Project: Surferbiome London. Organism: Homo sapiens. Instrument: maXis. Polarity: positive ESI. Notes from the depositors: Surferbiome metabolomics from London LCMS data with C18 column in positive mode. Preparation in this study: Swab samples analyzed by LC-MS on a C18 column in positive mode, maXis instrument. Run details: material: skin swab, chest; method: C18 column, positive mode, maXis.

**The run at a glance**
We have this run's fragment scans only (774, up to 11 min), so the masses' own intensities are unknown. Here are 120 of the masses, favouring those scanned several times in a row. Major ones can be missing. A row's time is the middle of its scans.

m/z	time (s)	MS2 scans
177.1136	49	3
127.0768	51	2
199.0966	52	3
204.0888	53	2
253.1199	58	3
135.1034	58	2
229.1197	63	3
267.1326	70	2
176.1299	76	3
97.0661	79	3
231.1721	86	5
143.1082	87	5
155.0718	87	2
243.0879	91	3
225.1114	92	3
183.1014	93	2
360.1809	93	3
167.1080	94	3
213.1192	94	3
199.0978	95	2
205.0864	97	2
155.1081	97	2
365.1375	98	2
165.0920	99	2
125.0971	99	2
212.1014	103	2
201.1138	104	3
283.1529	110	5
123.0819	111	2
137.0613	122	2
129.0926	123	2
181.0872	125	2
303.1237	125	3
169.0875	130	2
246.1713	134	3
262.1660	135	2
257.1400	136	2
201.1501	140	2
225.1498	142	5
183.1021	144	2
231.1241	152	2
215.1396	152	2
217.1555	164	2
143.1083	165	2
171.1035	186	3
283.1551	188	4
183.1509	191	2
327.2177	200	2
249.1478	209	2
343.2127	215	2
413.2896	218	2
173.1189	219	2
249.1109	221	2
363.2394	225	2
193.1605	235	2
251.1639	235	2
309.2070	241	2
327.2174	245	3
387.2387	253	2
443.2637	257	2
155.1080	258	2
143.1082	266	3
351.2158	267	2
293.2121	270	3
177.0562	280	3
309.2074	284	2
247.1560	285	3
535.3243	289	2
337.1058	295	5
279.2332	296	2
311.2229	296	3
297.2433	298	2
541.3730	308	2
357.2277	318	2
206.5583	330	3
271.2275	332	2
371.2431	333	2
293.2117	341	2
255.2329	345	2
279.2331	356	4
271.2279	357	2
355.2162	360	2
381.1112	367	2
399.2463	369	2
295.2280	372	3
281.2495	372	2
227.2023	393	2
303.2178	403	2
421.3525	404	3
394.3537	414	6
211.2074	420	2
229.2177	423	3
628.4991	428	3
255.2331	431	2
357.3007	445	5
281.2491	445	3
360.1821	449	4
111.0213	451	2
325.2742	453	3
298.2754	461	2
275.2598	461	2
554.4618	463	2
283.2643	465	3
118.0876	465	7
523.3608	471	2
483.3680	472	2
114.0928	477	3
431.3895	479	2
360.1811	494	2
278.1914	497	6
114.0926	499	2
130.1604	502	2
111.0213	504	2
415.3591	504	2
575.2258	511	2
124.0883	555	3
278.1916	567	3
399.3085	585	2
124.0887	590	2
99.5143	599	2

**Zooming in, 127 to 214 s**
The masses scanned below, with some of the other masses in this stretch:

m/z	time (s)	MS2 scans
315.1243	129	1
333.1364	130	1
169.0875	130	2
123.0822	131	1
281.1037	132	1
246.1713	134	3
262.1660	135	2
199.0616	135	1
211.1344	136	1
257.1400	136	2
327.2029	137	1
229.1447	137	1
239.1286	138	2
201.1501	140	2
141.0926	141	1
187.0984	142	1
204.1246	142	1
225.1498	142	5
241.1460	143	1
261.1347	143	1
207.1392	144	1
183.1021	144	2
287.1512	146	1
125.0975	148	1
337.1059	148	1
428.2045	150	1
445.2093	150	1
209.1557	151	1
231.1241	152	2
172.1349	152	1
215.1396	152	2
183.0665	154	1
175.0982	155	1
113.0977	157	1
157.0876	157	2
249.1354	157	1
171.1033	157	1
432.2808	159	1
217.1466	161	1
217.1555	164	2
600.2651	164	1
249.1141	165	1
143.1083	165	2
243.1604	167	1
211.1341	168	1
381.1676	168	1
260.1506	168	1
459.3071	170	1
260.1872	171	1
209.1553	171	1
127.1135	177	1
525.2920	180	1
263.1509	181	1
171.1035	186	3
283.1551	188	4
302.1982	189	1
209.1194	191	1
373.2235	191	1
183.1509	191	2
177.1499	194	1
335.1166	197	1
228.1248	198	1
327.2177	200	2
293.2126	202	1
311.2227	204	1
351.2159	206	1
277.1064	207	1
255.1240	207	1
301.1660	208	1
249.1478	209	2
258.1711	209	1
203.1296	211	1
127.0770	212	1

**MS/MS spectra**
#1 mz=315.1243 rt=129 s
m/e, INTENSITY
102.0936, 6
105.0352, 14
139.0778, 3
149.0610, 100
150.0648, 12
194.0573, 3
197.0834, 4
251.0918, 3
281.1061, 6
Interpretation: Tentative composition C18H19O5+. This scan alone may not settle the call.

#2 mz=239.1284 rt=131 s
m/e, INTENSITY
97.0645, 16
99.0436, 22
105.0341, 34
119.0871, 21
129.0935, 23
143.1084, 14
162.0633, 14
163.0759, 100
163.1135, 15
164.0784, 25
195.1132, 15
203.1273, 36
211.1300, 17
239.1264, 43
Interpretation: Composition C13H19O4+; not identified further. This scan alone may not settle the call.

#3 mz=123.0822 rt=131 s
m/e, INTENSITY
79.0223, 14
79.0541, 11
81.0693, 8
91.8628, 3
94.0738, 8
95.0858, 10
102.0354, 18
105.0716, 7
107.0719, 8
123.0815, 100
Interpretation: Mass differences fit H2O to 105.0716, CO to 95.0858. Small ions: 95.0858 C7H11+, 79.0541 C6H7+.

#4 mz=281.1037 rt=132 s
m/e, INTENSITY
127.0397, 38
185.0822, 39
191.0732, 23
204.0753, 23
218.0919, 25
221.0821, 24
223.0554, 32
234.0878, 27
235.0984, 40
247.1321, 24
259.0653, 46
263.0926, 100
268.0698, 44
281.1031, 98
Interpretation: Mass differences fit H2O to 263.0926, C2H4O2 to 221.0821.

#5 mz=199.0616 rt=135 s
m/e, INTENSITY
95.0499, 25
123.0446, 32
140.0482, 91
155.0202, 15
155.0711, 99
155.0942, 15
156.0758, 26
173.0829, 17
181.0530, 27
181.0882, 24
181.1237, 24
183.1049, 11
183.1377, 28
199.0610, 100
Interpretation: Mass differences fit CO2 to 155.0711.

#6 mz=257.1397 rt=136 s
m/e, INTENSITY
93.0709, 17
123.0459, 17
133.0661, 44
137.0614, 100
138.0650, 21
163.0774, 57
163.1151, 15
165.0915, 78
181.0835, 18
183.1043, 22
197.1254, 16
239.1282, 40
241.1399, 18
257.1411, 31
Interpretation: Tentative composition C13H21O5+. This scan alone may not settle the call. Much of the strong signal is not assigned to this ion.

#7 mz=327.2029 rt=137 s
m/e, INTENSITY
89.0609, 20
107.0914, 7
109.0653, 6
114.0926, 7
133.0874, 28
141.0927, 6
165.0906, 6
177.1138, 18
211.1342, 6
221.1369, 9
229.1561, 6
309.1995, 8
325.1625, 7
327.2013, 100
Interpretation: Tentative composition C14H31O8+.

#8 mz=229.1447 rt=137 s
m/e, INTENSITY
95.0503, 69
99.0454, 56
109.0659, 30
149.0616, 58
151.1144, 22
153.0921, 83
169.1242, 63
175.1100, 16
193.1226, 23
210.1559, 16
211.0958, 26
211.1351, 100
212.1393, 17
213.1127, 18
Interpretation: Tentative composition C12H21O4+. This scan alone may not settle the call.

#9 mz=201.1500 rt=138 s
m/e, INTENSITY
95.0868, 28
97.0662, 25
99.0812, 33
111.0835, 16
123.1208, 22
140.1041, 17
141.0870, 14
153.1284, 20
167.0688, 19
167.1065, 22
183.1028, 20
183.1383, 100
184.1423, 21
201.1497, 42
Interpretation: Composition C11H21O3+; not identified further. This scan alone may not settle the call.

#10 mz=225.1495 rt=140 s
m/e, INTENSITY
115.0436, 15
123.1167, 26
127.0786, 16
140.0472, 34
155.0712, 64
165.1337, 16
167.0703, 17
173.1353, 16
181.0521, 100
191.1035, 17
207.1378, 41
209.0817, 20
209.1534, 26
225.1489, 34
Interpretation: Tentative composition C13H21O3+.

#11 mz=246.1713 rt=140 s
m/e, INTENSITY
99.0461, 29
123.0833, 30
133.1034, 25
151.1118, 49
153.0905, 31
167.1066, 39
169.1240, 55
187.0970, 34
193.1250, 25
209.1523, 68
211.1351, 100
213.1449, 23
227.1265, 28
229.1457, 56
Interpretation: Tentative composition C12H24NO4+.

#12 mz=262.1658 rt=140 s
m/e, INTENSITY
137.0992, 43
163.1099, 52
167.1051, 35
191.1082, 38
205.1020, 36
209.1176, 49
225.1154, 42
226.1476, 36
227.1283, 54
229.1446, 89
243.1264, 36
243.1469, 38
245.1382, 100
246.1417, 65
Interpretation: Tentative composition C12H24NO5+. This scan alone may not settle the call. Much of the strong signal is not assigned to this ion.

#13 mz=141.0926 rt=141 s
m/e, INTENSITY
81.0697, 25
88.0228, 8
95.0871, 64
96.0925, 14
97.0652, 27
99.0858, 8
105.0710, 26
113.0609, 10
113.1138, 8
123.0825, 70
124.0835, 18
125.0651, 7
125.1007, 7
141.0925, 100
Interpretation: Mass differences fit H2O to 123.0825, C2H4 to 113.0609, 2 H2O to 105.0710, CH2O2 to 95.0871. Small ions: 97.0652 C6H9O+, 81.0697 C6H9+.

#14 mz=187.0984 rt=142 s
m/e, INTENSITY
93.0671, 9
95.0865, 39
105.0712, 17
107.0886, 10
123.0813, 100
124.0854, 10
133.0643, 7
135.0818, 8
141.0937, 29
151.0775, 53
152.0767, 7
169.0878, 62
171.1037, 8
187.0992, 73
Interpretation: Mass differences fit H2O to 169.0878, 2 H2O to 151.0775, CH2O2 + H2O to 123.0813.

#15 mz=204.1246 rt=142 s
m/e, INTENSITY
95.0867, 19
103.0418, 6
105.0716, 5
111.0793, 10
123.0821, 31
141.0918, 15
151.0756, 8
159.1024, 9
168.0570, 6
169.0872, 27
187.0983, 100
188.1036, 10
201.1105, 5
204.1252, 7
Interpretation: Composition C9H18NO4+; not identified further. This scan alone may not settle the call.

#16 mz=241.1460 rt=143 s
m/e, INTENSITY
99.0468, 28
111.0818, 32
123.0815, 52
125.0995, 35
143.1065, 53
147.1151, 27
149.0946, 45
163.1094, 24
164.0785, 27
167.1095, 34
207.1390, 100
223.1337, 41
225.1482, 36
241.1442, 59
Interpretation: Mass differences fit H2O to 223.1337.

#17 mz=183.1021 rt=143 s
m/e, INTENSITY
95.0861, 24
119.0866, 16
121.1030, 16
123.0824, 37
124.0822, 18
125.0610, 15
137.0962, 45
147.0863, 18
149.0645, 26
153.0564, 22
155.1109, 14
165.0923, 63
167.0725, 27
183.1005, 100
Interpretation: Tentative composition C10H15O3+.

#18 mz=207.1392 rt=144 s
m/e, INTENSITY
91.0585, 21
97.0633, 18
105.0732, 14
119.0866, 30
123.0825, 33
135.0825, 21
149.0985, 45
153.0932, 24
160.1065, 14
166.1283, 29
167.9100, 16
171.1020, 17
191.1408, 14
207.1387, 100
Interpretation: No confident match or formula.

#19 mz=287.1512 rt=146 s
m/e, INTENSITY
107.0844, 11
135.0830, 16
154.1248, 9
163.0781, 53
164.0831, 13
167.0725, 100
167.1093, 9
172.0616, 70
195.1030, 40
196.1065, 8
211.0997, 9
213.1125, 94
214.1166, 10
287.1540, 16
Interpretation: Tentative formulas, best first: C15H19N4O2+ 0.22. Small ions: 107.0844 C8H11+.

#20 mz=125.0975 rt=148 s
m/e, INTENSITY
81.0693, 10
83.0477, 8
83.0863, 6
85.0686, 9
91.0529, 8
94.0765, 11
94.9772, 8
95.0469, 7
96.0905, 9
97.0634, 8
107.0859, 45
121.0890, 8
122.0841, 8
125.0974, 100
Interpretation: Mass differences fit H2O to 107.0859, C2H2O to 83.0863. Small ions: 107.0859 C8H11+, 81.0693 C6H9+.

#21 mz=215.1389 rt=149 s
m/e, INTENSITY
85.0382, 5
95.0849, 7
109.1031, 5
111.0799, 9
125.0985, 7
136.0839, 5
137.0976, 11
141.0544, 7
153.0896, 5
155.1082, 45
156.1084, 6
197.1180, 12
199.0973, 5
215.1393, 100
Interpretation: Tentative composition C10H19N2O3+. This scan alone may not settle the call.

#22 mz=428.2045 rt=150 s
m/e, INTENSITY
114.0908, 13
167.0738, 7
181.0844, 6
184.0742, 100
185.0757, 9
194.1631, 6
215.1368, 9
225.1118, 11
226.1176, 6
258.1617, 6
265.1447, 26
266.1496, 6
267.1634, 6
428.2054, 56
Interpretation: Tentatively the lipid LPC 9:1;O2 (C17H34NO9P, [M+H]+). This scan alone may not settle the call. Confidence 0.64.
Peaks: m/z 114.0908 C6H12NO+; m/z 181.0844 C10H13O3+; m/z 225.1118 C12H17O4+; m/z 428.2054 C17H35NO9P+ (precursor)

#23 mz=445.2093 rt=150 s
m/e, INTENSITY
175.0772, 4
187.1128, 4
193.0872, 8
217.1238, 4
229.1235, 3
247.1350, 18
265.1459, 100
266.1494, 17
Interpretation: Composition C21H33O10+; not identified further. This scan alone may not settle the call.

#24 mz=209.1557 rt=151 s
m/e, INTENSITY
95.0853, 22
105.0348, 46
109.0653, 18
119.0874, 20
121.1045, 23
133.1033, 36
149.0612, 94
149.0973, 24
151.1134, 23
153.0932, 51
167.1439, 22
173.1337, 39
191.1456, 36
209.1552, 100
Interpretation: Mass differences fit 2 H2O to 173.1337, C2H2O to 167.1439, C4H8 to 153.0932. Small ions: 109.0653 C7H9O+.

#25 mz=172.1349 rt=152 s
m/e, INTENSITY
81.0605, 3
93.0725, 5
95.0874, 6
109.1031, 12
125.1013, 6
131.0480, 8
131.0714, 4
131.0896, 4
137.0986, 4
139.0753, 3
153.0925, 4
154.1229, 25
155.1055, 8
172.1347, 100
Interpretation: Mass differences fit H2O to 154.1229. Small ions: 154.1229 C9H16NO+.

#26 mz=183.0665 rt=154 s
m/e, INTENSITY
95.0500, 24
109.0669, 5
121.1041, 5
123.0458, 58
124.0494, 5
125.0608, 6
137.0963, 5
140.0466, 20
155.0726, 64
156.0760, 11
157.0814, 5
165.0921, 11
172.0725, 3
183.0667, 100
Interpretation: Mass differences fit C2H4O2 to 123.0458.

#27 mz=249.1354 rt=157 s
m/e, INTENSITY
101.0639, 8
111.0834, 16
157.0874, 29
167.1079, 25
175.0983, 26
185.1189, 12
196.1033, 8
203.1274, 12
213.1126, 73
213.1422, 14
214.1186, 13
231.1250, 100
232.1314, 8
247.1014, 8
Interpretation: Mass differences fit 2 H2O to 213.1126, CH2O2 + H2O to 185.1189.

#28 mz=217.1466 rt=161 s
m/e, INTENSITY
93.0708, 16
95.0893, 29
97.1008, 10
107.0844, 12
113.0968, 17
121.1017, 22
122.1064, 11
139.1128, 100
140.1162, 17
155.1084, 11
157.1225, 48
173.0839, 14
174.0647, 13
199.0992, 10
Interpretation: Small ions: 97.1008 C7H13+.

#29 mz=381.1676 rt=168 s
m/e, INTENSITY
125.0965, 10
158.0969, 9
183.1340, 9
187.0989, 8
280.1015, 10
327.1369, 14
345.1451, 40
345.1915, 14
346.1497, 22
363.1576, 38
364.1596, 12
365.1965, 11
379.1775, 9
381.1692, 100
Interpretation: Mass differences fit 2 H2O to 345.1451. Small ions: 125.0965 C8H13O+.

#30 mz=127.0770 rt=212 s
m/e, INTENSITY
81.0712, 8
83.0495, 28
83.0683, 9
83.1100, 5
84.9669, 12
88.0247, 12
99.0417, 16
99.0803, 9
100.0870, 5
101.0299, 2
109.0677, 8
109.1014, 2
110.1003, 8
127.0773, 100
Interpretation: Mass differences fit CH2O2 to 81.0712. Small ions: 99.0803 C6H11O+, 83.0495 C5H7O+.

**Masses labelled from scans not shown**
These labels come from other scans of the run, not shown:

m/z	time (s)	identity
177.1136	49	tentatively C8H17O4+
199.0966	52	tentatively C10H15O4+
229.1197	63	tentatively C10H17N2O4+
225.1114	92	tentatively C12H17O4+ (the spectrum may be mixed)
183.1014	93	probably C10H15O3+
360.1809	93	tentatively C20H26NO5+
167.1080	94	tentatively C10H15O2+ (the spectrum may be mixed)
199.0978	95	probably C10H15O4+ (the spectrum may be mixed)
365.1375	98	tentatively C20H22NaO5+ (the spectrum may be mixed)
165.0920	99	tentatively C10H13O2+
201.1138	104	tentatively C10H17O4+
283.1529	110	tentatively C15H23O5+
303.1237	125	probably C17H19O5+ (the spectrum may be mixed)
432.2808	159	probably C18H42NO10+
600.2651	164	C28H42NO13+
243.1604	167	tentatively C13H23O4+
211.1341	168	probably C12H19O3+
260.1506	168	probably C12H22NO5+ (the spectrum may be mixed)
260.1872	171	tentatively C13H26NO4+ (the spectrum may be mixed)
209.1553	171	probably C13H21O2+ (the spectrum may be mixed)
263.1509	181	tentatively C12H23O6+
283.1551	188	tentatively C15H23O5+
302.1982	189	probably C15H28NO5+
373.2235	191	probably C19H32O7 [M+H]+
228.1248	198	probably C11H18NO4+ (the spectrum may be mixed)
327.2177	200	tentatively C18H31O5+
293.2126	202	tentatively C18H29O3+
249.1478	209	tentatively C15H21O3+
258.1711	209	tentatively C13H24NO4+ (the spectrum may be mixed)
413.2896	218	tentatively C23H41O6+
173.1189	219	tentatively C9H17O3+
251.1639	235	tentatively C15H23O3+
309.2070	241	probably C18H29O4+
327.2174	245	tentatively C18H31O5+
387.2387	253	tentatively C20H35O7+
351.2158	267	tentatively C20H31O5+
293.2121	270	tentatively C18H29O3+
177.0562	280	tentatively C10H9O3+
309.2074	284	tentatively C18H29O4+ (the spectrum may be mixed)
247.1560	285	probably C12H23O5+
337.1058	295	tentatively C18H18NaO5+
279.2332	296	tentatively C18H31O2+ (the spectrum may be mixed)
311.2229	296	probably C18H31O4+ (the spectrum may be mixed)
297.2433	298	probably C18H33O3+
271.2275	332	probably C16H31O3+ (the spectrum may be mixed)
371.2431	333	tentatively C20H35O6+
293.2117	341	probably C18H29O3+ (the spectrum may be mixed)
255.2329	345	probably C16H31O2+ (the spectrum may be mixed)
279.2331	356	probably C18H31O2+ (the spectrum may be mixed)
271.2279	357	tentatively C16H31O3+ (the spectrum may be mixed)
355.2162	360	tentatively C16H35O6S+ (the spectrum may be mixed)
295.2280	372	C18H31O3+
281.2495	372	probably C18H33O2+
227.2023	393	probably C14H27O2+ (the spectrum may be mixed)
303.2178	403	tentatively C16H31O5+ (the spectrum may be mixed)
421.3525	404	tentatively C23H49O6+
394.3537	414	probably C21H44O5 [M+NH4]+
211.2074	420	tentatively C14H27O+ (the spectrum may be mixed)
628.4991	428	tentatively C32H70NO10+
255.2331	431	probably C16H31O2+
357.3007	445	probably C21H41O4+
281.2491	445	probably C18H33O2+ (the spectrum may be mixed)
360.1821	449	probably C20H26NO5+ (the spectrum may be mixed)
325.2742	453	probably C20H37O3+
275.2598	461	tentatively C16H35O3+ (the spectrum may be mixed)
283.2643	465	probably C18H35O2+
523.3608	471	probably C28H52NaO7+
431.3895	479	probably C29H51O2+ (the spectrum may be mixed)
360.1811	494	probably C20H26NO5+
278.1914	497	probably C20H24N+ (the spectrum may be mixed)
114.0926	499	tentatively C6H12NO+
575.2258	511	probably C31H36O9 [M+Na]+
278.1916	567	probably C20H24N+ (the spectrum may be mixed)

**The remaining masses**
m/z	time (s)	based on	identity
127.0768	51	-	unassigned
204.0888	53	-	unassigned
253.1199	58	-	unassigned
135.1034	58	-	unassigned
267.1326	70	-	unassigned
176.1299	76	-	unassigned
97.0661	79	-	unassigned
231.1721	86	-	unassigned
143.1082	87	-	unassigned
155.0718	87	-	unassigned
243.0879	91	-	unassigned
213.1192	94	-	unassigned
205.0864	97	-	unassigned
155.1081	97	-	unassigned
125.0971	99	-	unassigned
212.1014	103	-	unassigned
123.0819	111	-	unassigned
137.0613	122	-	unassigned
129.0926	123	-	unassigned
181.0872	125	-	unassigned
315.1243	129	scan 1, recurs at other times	tentatively C18H19O5+ (perhaps background, or a peak's tail)
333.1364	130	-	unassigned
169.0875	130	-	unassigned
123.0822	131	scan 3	unassigned
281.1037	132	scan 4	unassigned
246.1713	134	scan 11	tentatively C12H24NO4+
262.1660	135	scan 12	tentatively C12H24NO5+ (the spectrum may be mixed)
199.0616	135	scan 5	unassigned
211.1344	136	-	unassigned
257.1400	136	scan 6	tentatively C13H21O5+ (the spectrum may be mixed)
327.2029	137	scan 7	tentatively C14H31O8+
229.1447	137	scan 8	tentatively C12H21O4+
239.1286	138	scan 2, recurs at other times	probably C13H19O4+ (perhaps background, or a peak's tail)
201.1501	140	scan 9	probably C11H21O3+
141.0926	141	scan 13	unassigned
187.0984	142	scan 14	unassigned
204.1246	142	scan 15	probably C9H18NO4+
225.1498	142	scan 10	tentatively C13H21O3+
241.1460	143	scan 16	unassigned
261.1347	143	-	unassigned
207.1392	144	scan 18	unassigned
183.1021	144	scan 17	tentatively C10H15O3+
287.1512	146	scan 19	unassigned
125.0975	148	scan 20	unassigned
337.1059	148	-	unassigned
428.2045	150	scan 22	tentatively LPC 9:1;O2, C17H34NO9P [M+H]+
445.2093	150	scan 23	probably C21H33O10+
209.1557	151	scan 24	unassigned
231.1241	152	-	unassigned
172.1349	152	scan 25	unassigned
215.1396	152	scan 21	tentatively C10H19N2O3+
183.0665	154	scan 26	unassigned
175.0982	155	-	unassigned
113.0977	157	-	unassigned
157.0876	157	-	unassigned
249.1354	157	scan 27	unassigned
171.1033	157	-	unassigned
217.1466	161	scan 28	unassigned
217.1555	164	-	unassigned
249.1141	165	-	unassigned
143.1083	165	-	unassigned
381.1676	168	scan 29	unassigned
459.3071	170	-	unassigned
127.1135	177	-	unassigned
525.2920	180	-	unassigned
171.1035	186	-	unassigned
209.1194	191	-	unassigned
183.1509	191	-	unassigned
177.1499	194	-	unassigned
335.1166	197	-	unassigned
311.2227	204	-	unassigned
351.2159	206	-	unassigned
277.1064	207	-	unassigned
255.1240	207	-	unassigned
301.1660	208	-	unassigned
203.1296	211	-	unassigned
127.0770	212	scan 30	unassigned
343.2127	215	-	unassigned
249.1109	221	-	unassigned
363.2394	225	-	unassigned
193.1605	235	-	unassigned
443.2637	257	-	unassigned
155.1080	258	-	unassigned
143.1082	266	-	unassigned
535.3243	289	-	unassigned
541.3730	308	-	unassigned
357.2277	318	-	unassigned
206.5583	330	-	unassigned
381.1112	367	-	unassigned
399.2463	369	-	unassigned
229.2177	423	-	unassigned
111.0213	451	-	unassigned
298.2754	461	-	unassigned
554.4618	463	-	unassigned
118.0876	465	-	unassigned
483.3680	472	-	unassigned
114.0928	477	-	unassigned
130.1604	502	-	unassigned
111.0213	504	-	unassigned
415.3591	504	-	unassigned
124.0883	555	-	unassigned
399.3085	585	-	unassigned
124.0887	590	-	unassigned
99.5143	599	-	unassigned